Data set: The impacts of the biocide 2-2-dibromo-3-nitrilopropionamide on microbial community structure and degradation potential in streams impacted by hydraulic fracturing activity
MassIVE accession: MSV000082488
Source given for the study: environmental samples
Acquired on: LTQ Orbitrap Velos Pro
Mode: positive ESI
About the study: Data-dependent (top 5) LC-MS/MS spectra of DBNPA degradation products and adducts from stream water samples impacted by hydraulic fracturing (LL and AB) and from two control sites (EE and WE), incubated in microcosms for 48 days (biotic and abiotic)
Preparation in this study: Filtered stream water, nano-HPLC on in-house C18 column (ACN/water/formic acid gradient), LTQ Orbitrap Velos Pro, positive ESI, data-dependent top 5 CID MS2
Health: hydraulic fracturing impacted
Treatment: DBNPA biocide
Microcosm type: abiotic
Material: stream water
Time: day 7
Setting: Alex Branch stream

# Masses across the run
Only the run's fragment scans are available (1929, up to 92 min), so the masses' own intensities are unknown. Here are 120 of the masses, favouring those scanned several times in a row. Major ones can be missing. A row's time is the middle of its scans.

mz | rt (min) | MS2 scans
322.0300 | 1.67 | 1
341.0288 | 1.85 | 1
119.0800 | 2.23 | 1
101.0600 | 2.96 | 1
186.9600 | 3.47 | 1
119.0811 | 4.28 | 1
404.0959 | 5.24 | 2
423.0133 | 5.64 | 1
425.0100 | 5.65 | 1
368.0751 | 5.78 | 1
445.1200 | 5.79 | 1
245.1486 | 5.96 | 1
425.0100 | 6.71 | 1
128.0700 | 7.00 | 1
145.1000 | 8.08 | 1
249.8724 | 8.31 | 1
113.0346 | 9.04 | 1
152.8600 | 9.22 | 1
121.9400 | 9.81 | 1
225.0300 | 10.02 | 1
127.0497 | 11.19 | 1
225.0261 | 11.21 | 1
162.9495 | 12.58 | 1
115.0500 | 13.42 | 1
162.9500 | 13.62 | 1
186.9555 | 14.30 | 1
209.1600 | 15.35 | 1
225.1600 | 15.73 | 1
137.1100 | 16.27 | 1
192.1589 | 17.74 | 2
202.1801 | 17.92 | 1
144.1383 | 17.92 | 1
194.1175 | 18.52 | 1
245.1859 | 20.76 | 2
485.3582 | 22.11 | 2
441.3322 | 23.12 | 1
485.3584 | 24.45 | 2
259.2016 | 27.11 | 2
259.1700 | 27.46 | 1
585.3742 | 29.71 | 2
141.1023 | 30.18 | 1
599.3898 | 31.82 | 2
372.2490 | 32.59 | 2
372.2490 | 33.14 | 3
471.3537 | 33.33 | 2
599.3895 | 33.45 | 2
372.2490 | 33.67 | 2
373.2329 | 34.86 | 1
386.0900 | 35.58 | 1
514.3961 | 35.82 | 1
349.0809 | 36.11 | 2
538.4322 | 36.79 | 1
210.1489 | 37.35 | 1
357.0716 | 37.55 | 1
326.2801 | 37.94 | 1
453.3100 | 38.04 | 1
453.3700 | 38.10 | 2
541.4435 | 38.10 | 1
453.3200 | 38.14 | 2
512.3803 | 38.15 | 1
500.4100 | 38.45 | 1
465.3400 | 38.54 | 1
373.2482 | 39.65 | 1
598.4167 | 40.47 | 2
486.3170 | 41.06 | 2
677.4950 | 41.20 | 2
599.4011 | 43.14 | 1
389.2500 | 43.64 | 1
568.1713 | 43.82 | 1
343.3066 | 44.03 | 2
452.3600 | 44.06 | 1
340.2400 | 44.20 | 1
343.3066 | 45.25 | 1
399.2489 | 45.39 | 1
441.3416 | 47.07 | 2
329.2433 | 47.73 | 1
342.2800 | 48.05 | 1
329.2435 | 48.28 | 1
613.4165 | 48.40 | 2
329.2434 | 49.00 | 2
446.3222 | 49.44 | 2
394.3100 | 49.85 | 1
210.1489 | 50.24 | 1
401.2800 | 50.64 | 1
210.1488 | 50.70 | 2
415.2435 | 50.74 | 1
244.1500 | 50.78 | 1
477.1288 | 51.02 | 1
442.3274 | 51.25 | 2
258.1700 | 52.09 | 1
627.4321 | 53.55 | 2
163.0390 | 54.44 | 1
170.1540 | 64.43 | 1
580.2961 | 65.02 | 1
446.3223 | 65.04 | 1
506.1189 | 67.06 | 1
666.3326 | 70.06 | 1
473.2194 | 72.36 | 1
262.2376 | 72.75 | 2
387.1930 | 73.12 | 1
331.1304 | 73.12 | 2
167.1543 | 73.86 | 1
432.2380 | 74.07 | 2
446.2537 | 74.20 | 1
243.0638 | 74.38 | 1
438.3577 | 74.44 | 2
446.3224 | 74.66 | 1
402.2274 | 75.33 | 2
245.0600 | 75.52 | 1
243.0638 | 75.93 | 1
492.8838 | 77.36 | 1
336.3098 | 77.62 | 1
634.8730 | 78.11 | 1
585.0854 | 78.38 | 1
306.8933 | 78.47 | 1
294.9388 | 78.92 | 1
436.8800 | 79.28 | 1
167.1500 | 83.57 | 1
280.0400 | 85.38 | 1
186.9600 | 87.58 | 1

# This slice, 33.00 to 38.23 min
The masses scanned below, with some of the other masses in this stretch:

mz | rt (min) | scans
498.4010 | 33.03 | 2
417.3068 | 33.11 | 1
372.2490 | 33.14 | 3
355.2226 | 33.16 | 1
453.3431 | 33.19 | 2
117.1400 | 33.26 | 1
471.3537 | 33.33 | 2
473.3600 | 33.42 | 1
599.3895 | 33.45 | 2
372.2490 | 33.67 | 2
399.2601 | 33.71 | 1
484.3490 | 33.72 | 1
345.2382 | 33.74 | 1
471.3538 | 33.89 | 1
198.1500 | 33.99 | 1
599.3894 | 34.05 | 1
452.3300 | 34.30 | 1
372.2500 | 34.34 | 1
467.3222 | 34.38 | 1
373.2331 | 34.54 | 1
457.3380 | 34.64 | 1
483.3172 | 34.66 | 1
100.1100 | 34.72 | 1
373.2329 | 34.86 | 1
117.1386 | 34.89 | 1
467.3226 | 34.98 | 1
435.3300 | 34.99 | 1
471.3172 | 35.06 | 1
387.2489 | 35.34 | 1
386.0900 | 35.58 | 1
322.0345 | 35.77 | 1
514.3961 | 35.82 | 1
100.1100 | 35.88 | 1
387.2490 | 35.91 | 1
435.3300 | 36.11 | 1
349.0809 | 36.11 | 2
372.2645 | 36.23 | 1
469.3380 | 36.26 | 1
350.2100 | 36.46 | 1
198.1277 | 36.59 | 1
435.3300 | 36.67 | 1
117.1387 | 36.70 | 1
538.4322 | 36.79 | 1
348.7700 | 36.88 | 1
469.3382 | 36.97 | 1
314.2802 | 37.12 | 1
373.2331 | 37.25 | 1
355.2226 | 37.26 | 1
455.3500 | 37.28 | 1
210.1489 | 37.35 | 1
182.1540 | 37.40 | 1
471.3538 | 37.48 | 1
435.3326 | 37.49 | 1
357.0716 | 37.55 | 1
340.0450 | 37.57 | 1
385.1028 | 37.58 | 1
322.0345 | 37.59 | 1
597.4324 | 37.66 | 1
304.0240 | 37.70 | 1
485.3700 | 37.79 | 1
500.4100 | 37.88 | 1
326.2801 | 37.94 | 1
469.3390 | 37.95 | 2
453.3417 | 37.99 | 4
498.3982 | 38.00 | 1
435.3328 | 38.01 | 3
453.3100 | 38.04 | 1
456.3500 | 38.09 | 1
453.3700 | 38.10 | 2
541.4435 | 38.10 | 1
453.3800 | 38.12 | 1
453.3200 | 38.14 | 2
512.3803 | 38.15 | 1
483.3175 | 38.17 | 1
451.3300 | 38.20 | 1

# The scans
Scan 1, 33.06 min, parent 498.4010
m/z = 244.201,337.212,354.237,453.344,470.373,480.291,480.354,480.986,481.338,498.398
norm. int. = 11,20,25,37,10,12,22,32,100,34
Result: Composition C26H52N5O4+; not identified further. This scan alone may not settle the call. Much of the strong signal is not assigned to this ion.

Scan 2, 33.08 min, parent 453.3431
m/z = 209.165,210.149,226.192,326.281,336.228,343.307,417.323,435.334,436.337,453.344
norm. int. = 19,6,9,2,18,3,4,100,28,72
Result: [M+H]+ of C24H44N4O4; best candidate, uncertain: O=C1CCCCC(=O)NCCCCCCNC(=O)CCCCC(=O)NCCCCCCN1. Likely class: Lactams.
Candidates for C24H44N4O4 [M+H]+, with the chance of each: 65% O=C1CCCCC(=O)NCCCCCCNC(=O)CCCCC(=O)NCCCCCCN1; 8% O=C1CCCCCNC(=O)CCCCCNC(=O)CCCCCNC(=O)CCCCCN1; 27% something else
Fragment ions: 453.344 = C24H45N4O4+ precursor; 435.334 = C24H43N4O3+ (loss of H2O); 336.228 = C18H30N3O3+; 226.192 = C12H24N3O+; 210.149 = C12H20NO2+; 209.165 = C12H21N2O+

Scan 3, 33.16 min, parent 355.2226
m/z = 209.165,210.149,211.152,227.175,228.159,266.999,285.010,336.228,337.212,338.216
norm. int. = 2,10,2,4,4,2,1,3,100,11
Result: Ion formula probably C18H31N2O5+.
Fragment ions: 337.212 = C18H29N2O4+ (loss of H2O); 228.159 = C12H22NO3+; 210.149 = C12H20NO2+

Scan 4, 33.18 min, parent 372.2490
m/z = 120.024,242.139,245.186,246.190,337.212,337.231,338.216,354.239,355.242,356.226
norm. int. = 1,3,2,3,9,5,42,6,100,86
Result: Composition C18H34N3O5+; not identified further. This scan alone may not settle the call. Much of the strong signal is not assigned to this ion.

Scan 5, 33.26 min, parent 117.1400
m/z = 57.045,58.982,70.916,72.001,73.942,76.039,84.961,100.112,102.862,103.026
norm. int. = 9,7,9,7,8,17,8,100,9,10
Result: Formula: undetermined. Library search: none.

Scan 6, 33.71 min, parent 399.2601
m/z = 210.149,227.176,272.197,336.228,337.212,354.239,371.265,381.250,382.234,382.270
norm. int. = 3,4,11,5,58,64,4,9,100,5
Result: Ion C19H35N4O5+, likely [M+H]+ of C19H34N4O5; structure open. Likely class: Carboxylic acids and derivatives.
Fragment ions: 382.234 = C19H32N3O5+ (loss of NH3); 381.250 = C19H33N4O4+ (loss of H2O); 371.265 = C18H35N4O4+ (loss of CO); 354.239 = C18H32N3O4+ (loss of CH3NO); 337.212 = C18H29N2O4+ (loss of CH6N2O); 336.228 = C18H30N3O3+ (loss of CH5NO2); 272.197 = C13H26N3O3+

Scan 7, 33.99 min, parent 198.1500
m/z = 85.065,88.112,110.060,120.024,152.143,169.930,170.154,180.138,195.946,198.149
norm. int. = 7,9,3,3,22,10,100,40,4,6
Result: Composition C11H20NO2+; not identified further.
Fragment ions: 198.149 = C11H20NO2+ precursor; 180.138 = C11H18NO+ (loss of H2O); 170.154 = C10H20NO+ (loss of CO); 152.143 = C10H18N+ (loss of CH2O2); 88.112 = C5H14N+; 85.065 = C5H9O+

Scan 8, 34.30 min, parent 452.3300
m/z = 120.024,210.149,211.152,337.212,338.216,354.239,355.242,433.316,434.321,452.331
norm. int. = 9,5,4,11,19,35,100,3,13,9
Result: Neutral losses: H2O to 434.321. Candidate ion formulas, none certain: C25H46N3O2S+ 0.36. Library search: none.

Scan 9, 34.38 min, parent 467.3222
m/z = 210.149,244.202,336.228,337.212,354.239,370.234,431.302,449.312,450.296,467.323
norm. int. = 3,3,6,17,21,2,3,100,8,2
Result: Composition C24H43N4O5+; not identified further.
Fragment ions: 467.323 = C24H43N4O5+ precursor; 450.296 = C24H40N3O5+ (loss of NH3); 449.312 = C24H41N4O4+ (loss of H2O); 354.239 = C18H32N3O4+; 337.212 = C18H29N2O4+; 336.228 = C18H30N3O3+

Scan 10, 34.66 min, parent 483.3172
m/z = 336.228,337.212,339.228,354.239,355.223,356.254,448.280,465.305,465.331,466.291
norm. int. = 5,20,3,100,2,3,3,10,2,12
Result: Ion C24H43N4O6+, likely [M+H]+ of C24H42N4O6; structure open. Likely class: Carboxylic acids and derivatives.
Fragment ions: 466.291 = C24H40N3O6+ (loss of NH3); 465.305 = C24H41N4O5+ (loss of H2O); 354.239 = C18H32N3O4+; 337.212 = C18H29N2O4+; 336.228 = C18H30N3O3+

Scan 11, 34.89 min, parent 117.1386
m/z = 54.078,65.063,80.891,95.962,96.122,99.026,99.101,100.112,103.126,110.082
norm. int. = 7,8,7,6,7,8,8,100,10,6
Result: Ion C6H17N2+, likely [M+H]+ of C6H16N2; structure open. Likely class: Organonitrogen compounds.
Candidates for C6H16N2 [M+H]+, with the chance of each: 44% 1,6-Hexanediamine, NCCCCCCN; 6% 2-ethylbutane-1,3-diamine, CCC(CN)C(C)N; 5% N',N'-diethylethane-1,2-diamine, CCN(CC)CCN; 45% something else
Fragment ions: 100.112 = C6H14N+ (loss of NH3)

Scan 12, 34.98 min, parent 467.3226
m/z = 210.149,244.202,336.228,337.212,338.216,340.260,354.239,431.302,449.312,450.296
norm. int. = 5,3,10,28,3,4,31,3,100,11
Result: Composition C24H43N4O5+; not identified further.
Fragment ions: 450.296 = C24H40N3O5+ (loss of NH3); 449.312 = C24H41N4O4+ (loss of H2O); 354.239 = C18H32N3O4+; 337.212 = C18H29N2O4+; 336.228 = C18H30N3O3+; 210.149 = C12H20NO2+

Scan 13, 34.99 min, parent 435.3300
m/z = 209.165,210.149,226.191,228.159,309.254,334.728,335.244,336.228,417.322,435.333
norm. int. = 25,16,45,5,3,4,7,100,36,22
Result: Ion formula probably C24H43N4O3+. May be an in-source fragment.
Fragment ions: 435.333 = C24H43N4O3+ precursor; 417.322 = C24H41N4O2+ (loss of H2O); 336.228 = C18H30N3O3+ (loss of C6H13N); 335.244 = C18H31N4O2+; 228.159 = C12H22NO3+; 226.191 = C12H24N3O+; 210.149 = C12H20NO2+; 209.165 = C12H21N2O+

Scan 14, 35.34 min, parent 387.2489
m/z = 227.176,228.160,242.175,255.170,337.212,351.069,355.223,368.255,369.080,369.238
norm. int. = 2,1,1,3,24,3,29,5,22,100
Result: Ion C19H35N2O6+, likely [M+H]+ of C19H34N2O6; structure open.
Candidates for C19H34N2O6 [M+H]+, with the chance of each: 14% COC(=O)CCCCC(=O)NCCCCCCNC(=O)CCCCC(=O)O (in silico); 86% something else
Fragment ions: 369.238 = C19H33N2O5+ (loss of H2O); 355.223 = C18H31N2O5+ (loss of CH4O); 337.212 = C18H29N2O4+

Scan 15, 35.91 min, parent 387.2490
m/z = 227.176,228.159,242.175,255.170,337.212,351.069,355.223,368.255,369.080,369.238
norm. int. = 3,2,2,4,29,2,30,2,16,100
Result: Ion C19H35N2O6+, likely [M+H]+ of C19H34N2O6; structure open.
Candidates for C19H34N2O6 [M+H]+, with the chance of each: 14% COC(=O)CCCCC(=O)NCCCCCCNC(=O)CCCCC(=O)O (in silico); 86% something else
Fragment ions: 369.238 = C19H33N2O5+ (loss of H2O); 355.223 = C18H31N2O5+ (loss of CH4O); 337.212 = C18H29N2O4+; 255.170 = C13H23N2O3+

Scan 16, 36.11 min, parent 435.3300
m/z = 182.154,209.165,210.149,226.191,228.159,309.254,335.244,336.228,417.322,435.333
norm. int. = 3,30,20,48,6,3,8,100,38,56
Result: Candidate ion formulas, none certain: C24H43N4O3+ 0.55. The first would be C24H42N4O3 as [M+H]+. Assuming C24H43N4O3+: fragment formulas: 417.322 C24H41N4O2+, 336.228 C18H30N3O3+, 335.244 C18H31N4O2+, 228.159 C12H22NO3+, 226.191 C12H24N3O+, 210.149 C12H20NO2+, 209.165 C12H21N2O+. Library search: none.

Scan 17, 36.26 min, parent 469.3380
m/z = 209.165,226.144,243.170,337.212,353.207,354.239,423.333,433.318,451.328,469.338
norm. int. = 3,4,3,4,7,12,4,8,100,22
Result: Ion C24H45N4O5+, likely [M+H]+ of C24H44N4O5; structure open.
Candidates for C24H44N4O5 [M+H]+, with the chance of each: 11% O=C1CCCCC(=O)NCCCCCCNC(=O)CC(O)CCC(=O)NCCCCCCN1 (in silico); 89% something else
Fragment ions: 469.338 = C24H45N4O5+ precursor; 451.328 = C24H43N4O4+ (loss of H2O); 433.318 = C24H41N4O3+ (loss of 2 H2O); 423.333 = C23H43N4O3+ (loss of CH2O2); 354.239 = C18H32N3O4+; 353.207 = C18H29N2O5+; 226.144 = C12H20NO3+

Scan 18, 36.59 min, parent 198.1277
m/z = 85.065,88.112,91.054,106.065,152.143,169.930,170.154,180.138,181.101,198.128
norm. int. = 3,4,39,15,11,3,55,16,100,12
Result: Likely Dibenzylamine, c1ccc(CNCc2ccccc2)cc1 (C14H15N, [M+H]+). Likely class: Benzene and substituted derivatives.
Candidates for C14H15N [M+H]+, with the chance of each: 77% Dibenzylamine, c1ccc(CNCc2ccccc2)cc1; 23% something else
Fragment ions: 198.128 = C14H16N+ precursor; 181.101 = C14H13+ (loss of NH3); 106.065 = C7H8N+ from *NCc1ccccc1; 91.054 = C7H7+ benzyl/tropylium

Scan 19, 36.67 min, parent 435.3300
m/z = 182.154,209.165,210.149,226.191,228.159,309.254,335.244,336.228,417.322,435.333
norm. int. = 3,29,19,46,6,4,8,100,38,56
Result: Composition C24H43N4O3+; not identified further. May be an in-source fragment.
Fragment ions: 435.333 = C24H43N4O3+ precursor; 417.322 = C24H41N4O2+ (loss of H2O); 336.228 = C18H30N3O3+ (loss of C6H13N); 335.244 = C18H31N4O2+; 228.159 = C12H22NO3+; 226.191 = C12H24N3O+; 210.149 = C12H20NO2+; 209.165 = C12H21N2O+

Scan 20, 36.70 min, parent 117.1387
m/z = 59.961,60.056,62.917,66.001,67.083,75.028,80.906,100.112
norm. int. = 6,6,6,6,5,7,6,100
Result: Ion C6H17N2+, likely [M+H]+ of C6H16N2; structure open. Likely class: Organonitrogen compounds.
Candidates for C6H16N2 [M+H]+, with the chance of each: 47% 1,6-Hexanediamine, NCCCCCCN; 7% 2-propan-2-ylpropane-1,3-diamine, CC(C)C(CN)CN; 6% N',N'-diethylethane-1,2-diamine, CCN(CC)CCN; 40% something else
Fragment ions: 100.112 = C6H14N+ (loss of NH3)

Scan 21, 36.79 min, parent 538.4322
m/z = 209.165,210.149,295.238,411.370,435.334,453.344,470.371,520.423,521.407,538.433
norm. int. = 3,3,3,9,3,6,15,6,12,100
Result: Ion C29H56N5O4+, likely [M+H]+ of C29H55N5O4; structure open.
Fragment ions: 538.433 = C29H56N5O4+ precursor; 521.407 = C29H53N4O4+ (loss of NH3); 520.423 = C29H54N5O3+ (loss of H2O); 470.371 = C24H48N5O4+ (loss of C5H8); 453.344 = C24H45N4O4+ (loss of C5H11N); 435.334 = C24H43N4O3+; 411.370 = C23H47N4O2+; 295.238 = C17H31N2O2+; 210.149 = C12H20NO2+; 209.165 = C12H21N2O+

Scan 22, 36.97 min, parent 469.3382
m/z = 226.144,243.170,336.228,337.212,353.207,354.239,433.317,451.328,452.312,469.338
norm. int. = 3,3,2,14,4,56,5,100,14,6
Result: Ion C24H45N4O5+, likely [M+H]+ of C24H44N4O5; structure open.
Fragment ions: 469.338 = C24H45N4O5+ precursor; 452.312 = C24H42N3O5+ (loss of NH3); 451.328 = C24H43N4O4+ (loss of H2O); 433.317 = C24H41N4O3+ (loss of 2 H2O); 354.239 = C18H32N3O4+; 337.212 = C18H29N2O4+

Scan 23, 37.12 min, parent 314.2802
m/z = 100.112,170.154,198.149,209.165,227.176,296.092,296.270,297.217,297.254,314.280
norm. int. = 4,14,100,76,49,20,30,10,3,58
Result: Ion C17H36N3O2+, likely [M+H]+ of C17H35N3O2; structure open.
Candidates for C17H35N3O2 [M+H]+, with the chance of each: 19% CCCCCNC(=O)CCCCC(=O)NCCCCCCN (in silico); 81% something else
Fragment ions: 314.280 = C17H36N3O2+ precursor; 296.270 = C17H34N3O+ (loss of H2O); 227.176 = C12H23N2O2+ (loss of C5H13N); 198.149 = C11H20NO2+; 170.154 = C10H20NO+; 100.112 = C6H14N+

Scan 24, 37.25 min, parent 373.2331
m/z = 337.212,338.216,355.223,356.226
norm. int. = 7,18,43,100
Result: Ion formula probably C18H33N2O6+. Much of the strong signal is not assigned to this ion.

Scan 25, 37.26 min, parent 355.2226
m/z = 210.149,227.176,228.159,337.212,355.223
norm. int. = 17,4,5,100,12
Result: Ion formula probably C18H31N2O5+.
Fragment ions: 355.223 = C18H31N2O5+ precursor; 337.212 = C18H29N2O4+ (loss of H2O); 228.159 = C12H22NO3+; 227.176 = C12H23N2O2+; 210.149 = C12H20NO2+

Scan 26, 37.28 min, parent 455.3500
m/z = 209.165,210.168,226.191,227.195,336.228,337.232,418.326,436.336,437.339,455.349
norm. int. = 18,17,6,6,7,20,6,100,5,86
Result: Ion formula probably C24H45N4O4+. What was isolated is the M+2 isotope of that ion.

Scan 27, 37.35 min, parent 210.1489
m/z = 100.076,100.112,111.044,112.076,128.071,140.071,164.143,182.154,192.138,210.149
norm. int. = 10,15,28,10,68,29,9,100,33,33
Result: Composition C12H20NO2+; not identified further.
Fragment ions: 210.149 = C12H20NO2+ precursor; 192.138 = C12H18NO+ (loss of H2O); 182.154 = C11H20NO+ (loss of CO); 164.143 = C11H18N+ (loss of CH2O2); 140.071 = C7H10NO2+ (loss of C5H10); 128.071 = C6H10NO2+ (loss of C6H10); 112.076 = C6H10NO+ (loss of C6H10O); 111.044 = C6H7O2+ (loss of C6H13N); 100.112 = C6H14N+; 100.076 = C5H10NO+

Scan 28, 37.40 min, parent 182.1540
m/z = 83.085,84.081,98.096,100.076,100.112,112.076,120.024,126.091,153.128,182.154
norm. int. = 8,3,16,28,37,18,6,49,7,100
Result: Ion C11H20NO+, likely [M+H]+ of C11H19NO; structure open.
Fragment ions: 182.154 = C11H20NO+ precursor; 153.128 = C10H17O+ (loss of CH3N); 126.091 = C7H12NO+ (loss of C4H8); 112.076 = C6H10NO+ (loss of C5H10); 100.112 = C6H14N+ (loss of C5H6O); 100.076 = C5H10NO+ (loss of C6H10); 98.096 = C6H12N+ (loss of C5H8O); 84.081 = C5H10N+ (loss of C6H10O); 83.085 = C6H11+ (loss of C5H9NO)

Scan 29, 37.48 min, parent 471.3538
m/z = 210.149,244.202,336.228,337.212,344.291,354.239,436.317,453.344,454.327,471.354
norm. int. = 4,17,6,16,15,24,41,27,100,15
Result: [M+H]+ of C24H46N4O5; best candidate, uncertain: NCCCCCCNC(=O)CCCCC(=O)NCCCCCCNC(=O)CCCCC(=O)O. This scan alone may not settle the call.
Candidates for C24H46N4O5 [M+H]+, with the chance of each: 58% NCCCCCCNC(=O)CCCCC(=O)NCCCCCCNC(=O)CCCCC(=O)O; 42% something else
Fragment ions: 471.354 = C24H47N4O5+ precursor; 454.327 = C24H44N3O5+ (loss of NH3); 453.344 = C24H45N4O4+ (loss of H2O); 436.317 = C24H42N3O4+ (loss of H2O + NH3); 354.239 = C18H32N3O4+; 344.291 = C18H38N3O3+; 244.202 = C12H26N3O2+; 210.149 = C12H20NO2+

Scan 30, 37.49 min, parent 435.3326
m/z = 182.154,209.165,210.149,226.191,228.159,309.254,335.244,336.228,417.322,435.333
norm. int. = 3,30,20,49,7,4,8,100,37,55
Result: Composition C24H43N4O3+; not identified further. This ion alone may not settle the call.
Fragment ions: 435.333 = C24H43N4O3+ precursor; 417.322 = C24H41N4O2+ (loss of H2O); 336.228 = C18H30N3O3+ (loss of C6H13N); 335.244 = C18H31N4O2+; 228.159 = C12H22NO3+; 226.191 = C12H24N3O+; 210.149 = C12H20NO2+; 209.165 = C12H21N2O+

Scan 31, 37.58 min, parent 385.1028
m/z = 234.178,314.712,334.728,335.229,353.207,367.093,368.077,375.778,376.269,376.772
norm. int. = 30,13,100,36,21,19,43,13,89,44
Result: Neutral losses: NH3 to 368.077, H2O to 367.093. Formula: undetermined. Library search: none.

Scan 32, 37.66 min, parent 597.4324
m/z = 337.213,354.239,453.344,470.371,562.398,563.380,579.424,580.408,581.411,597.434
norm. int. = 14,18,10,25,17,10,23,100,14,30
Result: Neutral losses: NH3 to 580.408, H2O to 579.424, H2O + NH3 to 562.398. Formula: undetermined. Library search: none.

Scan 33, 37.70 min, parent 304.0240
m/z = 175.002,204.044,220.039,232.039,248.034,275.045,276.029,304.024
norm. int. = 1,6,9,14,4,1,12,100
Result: Reads as metal adduct ion.

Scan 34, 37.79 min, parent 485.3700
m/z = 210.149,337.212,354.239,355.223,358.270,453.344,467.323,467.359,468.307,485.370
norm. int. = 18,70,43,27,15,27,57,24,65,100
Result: Ion C25H49N4O5+, likely [M+H]+ of C25H48N4O5; structure open.
Fragment ions: 485.370 = C25H49N4O5+ precursor; 467.359 = C25H47N4O4+ (loss of H2O); 453.344 = C24H45N4O4+ (loss of CH4O); 358.270 = C18H36N3O4+; 355.223 = C18H31N2O5+; 354.239 = C18H32N3O4+; 210.149 = C12H20NO2+

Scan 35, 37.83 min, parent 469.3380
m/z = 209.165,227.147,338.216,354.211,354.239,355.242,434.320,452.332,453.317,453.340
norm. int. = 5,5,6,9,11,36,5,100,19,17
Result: Ion formula probably C24H45N4O5+. This ion alone may not settle the call.

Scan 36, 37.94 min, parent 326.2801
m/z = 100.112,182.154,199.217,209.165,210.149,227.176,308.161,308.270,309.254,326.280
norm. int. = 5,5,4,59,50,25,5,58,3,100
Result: Composition C18H36N3O2+; not identified further.
Candidates for C18H35N3O2 [M+H]+, with the chance of each: 14% O=C1CCCCC(=O)NCCCCCCNCCCCCCN1 (in silico); 86% something else
Fragment ions: 326.280 = C18H36N3O2+ precursor; 309.254 = C18H33N2O2+ (loss of NH3); 308.270 = C18H34N3O+ (loss of H2O); 227.176 = C12H23N2O2+ (loss of C6H13N); 210.149 = C12H20NO2+; 209.165 = C12H21N2O+; 199.217 = C12H27N2+; 182.154 = C11H20NO+; 100.112 = C6H14N+

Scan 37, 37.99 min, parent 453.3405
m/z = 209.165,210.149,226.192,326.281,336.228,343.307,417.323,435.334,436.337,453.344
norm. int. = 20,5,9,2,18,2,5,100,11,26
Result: [M+H]+ of C24H44N4O4; best candidate, uncertain: O=C1CCCCC(=O)NCCCCCCNC(=O)CCCCC(=O)NCCCCCCN1. Likely class: Lactams.
Candidates for C24H44N4O4 [M+H]+, with the chance of each: 65% O=C1CCCCC(=O)NCCCCCCNC(=O)CCCCC(=O)NCCCCCCN1; 8% O=C1CCCCCNC(=O)CCCCCNC(=O)CCCCCNC(=O)CCCCCN1; 27% something else
Fragment ions: 453.344 = C24H45N4O4+ precursor; 435.334 = C24H43N4O3+ (loss of H2O); 417.323 = C24H41N4O2+ (loss of 2 H2O); 336.228 = C18H30N3O3+; 226.192 = C12H24N3O+; 210.149 = C12H20NO2+; 209.165 = C12H21N2O+

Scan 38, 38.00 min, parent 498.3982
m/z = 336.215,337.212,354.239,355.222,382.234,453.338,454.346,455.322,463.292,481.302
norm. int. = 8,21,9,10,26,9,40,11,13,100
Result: Ion formula probably C26H52N5O4+. This scan alone may not settle the call. Much of the strong signal is not assigned to this ion.

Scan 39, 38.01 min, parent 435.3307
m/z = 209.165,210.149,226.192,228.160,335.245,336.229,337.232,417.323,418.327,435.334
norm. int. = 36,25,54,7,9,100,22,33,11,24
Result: Ion formula probably C24H43N4O3+. This ion alone may not settle the call.
Fragment ions: 435.334 = C24H43N4O3+ precursor; 417.323 = C24H41N4O2+ (loss of H2O); 336.229 = C18H30N3O3+ (loss of C6H13N); 335.245 = C18H31N4O2+; 228.160 = C12H22NO3+; 226.192 = C12H24N3O+; 210.149 = C12H20NO2+; 209.165 = C12H21N2O+

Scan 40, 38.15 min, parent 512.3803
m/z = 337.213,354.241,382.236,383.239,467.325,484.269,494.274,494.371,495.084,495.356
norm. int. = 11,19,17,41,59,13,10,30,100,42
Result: Ion C26H50N5O5+, likely [M+H]+ of C26H49N5O5; structure open. This scan alone may not settle the call.
Fragment ions: 495.356 = C26H47N4O5+ (loss of NH3); 494.371 = C26H48N5O4+ (loss of H2O); 467.325 = C24H43N4O5+ (loss of C2H7N); 382.236 = C19H32N3O5+; 337.213 = C18H29N2O4+

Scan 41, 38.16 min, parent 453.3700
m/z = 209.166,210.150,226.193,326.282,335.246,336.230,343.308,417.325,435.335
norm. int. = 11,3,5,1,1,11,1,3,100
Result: Candidate ion formulas, none certain: C26H49N2O4+ 0.16. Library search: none.

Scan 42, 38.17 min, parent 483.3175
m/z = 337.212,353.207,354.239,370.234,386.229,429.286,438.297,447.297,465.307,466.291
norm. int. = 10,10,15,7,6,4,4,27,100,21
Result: Ion C24H43N4O6+, likely [M+H]+ of C24H42N4O6; structure open.
Fragment ions: 466.291 = C24H40N3O6+ (loss of NH3); 465.307 = C24H41N4O5+ (loss of H2O); 447.297 = C24H39N4O4+ (loss of 2 H2O); 438.297 = C23H40N3O5+ (loss of CH3NO); 429.286 = C24H37N4O3+ (loss of 3 H2O); 386.229 = C18H32N3O6+ (loss of C6H11N); 370.234 = C18H32N3O5+; 354.239 = C18H32N3O4+; 353.207 = C18H29N2O5+; 337.212 = C18H29N2O4+

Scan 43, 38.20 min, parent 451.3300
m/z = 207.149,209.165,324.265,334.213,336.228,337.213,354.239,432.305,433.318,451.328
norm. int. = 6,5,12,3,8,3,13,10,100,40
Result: Ion C24H43N4O4+, likely [M+H]+ of C24H42N4O4; structure open. Likely class: Lactams.
Candidates for C24H42N4O4 [M+H]+, with the chance of each: 17% O=C1CCCCC(=O)NCCCCCCNC(=O)CCCCC(=O)NCCCCC=CN1 (in silico); 83% something else
Fragment ions: 451.328 = C24H43N4O4+ precursor; 433.318 = C24H41N4O3+ (loss of H2O); 354.239 = C18H32N3O4+ (loss of C6H11N); 336.228 = C18H30N3O3+; 324.265 = C18H34N3O2+; 209.165 = C12H21N2O+; 207.149 = C12H19N2O+

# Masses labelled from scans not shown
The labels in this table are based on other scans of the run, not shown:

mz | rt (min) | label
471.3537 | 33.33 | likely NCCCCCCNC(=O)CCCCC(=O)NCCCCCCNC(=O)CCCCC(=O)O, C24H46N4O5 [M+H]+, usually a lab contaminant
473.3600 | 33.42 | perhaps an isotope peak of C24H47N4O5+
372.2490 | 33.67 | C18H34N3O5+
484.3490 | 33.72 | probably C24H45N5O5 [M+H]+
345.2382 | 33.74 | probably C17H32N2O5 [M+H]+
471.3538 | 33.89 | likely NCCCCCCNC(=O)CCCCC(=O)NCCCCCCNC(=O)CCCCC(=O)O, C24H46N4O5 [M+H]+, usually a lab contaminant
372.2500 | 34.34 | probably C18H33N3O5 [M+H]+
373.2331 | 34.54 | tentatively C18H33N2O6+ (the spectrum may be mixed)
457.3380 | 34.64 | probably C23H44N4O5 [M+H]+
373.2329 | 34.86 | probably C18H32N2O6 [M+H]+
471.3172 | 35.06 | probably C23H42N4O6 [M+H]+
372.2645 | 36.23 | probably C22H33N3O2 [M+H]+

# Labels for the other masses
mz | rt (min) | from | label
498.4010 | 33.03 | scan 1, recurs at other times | probably C26H52N5O4+ (the spectrum may be mixed) (perhaps background, or a peak's tail)
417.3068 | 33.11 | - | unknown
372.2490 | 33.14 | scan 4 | probably C18H34N3O5+ (the spectrum may be mixed)
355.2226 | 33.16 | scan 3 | tentatively C18H31N2O5+
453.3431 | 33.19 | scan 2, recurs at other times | tentatively O=C1CCCCC(=O)NCCCCCCNC(=O)CCCCC(=O)NCCCCCCN1, C24H44N4O4 [M+H]+, usually a lab contaminant (perhaps background, or a peak's tail)
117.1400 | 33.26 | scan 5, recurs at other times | unknown (perhaps background, or a peak's tail)
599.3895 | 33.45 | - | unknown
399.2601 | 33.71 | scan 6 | probably C19H34N4O5 [M+H]+
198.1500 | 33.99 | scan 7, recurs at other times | C11H20NO2+ (perhaps background, or a peak's tail)
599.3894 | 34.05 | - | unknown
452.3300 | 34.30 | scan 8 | unknown
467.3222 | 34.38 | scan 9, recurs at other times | C24H43N4O5+ (perhaps background, or a peak's tail)
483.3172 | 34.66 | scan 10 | probably C24H42N4O6 [M+H]+
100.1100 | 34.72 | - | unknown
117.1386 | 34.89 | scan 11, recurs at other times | probably C6H16N2 [M+H]+ (perhaps background, or a peak's tail)
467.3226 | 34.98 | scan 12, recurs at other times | C24H43N4O5+ (perhaps background, or a peak's tail)
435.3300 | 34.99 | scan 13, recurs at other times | tentatively C24H43N4O3+ (perhaps background, or a peak's tail)
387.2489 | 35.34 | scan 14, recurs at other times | probably C19H34N2O6 [M+H]+ (perhaps background, or a peak's tail)
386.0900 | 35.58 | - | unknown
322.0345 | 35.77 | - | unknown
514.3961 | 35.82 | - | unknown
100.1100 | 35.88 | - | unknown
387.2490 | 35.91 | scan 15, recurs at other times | probably C19H34N2O6 [M+H]+ (perhaps background, or a peak's tail)
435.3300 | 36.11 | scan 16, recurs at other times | unknown (perhaps background, or a peak's tail)
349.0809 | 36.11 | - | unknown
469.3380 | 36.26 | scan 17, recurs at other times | probably C24H44N4O5 [M+H]+ (perhaps background, or a peak's tail)
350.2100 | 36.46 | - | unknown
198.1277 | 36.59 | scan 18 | likely Dibenzylamine, C14H15N [M+H]+, usually a lab contaminant
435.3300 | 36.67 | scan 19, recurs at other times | probably C24H43N4O3+ (perhaps background, or a peak's tail)
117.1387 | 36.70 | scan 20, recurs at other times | probably C6H16N2 [M+H]+ (perhaps background, or a peak's tail)
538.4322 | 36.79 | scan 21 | probably C29H55N5O4 [M+H]+
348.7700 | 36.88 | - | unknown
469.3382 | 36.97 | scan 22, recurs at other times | probably C24H44N4O5 [M+H]+ (perhaps background, or a peak's tail)
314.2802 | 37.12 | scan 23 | probably C17H35N3O2 [M+H]+
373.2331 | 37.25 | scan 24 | tentatively C18H33N2O6+ (the spectrum may be mixed)
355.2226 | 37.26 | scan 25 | tentatively C18H31N2O5+
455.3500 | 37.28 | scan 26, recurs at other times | perhaps an isotope peak of C24H45N4O4+ (perhaps background, or a peak's tail)
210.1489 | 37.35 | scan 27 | C12H20NO2+
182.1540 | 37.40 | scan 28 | probably C11H19NO [M+H]+
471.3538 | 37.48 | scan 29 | tentatively NCCCCCCNC(=O)CCCCC(=O)NCCCCCCNC(=O)CCCCC(=O)O, C24H46N4O5 [M+H]+, usually a lab contaminant
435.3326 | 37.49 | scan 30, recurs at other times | probably C24H43N4O3+ (perhaps background, or a peak's tail)
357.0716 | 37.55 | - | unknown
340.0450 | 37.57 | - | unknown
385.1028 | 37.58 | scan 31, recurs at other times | unknown (perhaps background, or a peak's tail)
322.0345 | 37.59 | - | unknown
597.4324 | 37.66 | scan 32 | unknown
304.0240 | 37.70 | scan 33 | probably a metal adduct ion
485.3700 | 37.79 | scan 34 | probably C25H48N4O5 [M+H]+
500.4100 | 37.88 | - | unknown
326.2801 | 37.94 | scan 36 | C18H36N3O2+
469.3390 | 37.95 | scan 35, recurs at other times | tentatively C24H45N4O5+ (perhaps background, or a peak's tail)
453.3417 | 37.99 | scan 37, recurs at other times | tentatively O=C1CCCCC(=O)NCCCCCCNC(=O)CCCCC(=O)NCCCCCCN1, C24H44N4O4 [M+H]+, usually a lab contaminant (perhaps background, or a peak's tail)
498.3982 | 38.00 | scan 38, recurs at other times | tentatively C26H52N5O4+ (the spectrum may be mixed) (perhaps background, or a peak's tail)
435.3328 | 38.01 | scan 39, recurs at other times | tentatively C24H43N4O3+ (perhaps background, or a peak's tail)
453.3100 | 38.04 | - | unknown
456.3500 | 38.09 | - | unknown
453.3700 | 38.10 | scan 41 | unknown
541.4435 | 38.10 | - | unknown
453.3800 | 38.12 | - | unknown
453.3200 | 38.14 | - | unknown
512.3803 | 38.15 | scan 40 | probably C26H49N5O5 [M+H]+
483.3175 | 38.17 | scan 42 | probably C24H42N4O6 [M+H]+
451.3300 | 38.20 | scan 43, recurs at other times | probably C24H42N4O4 [M+H]+ (perhaps background, or a peak's tail)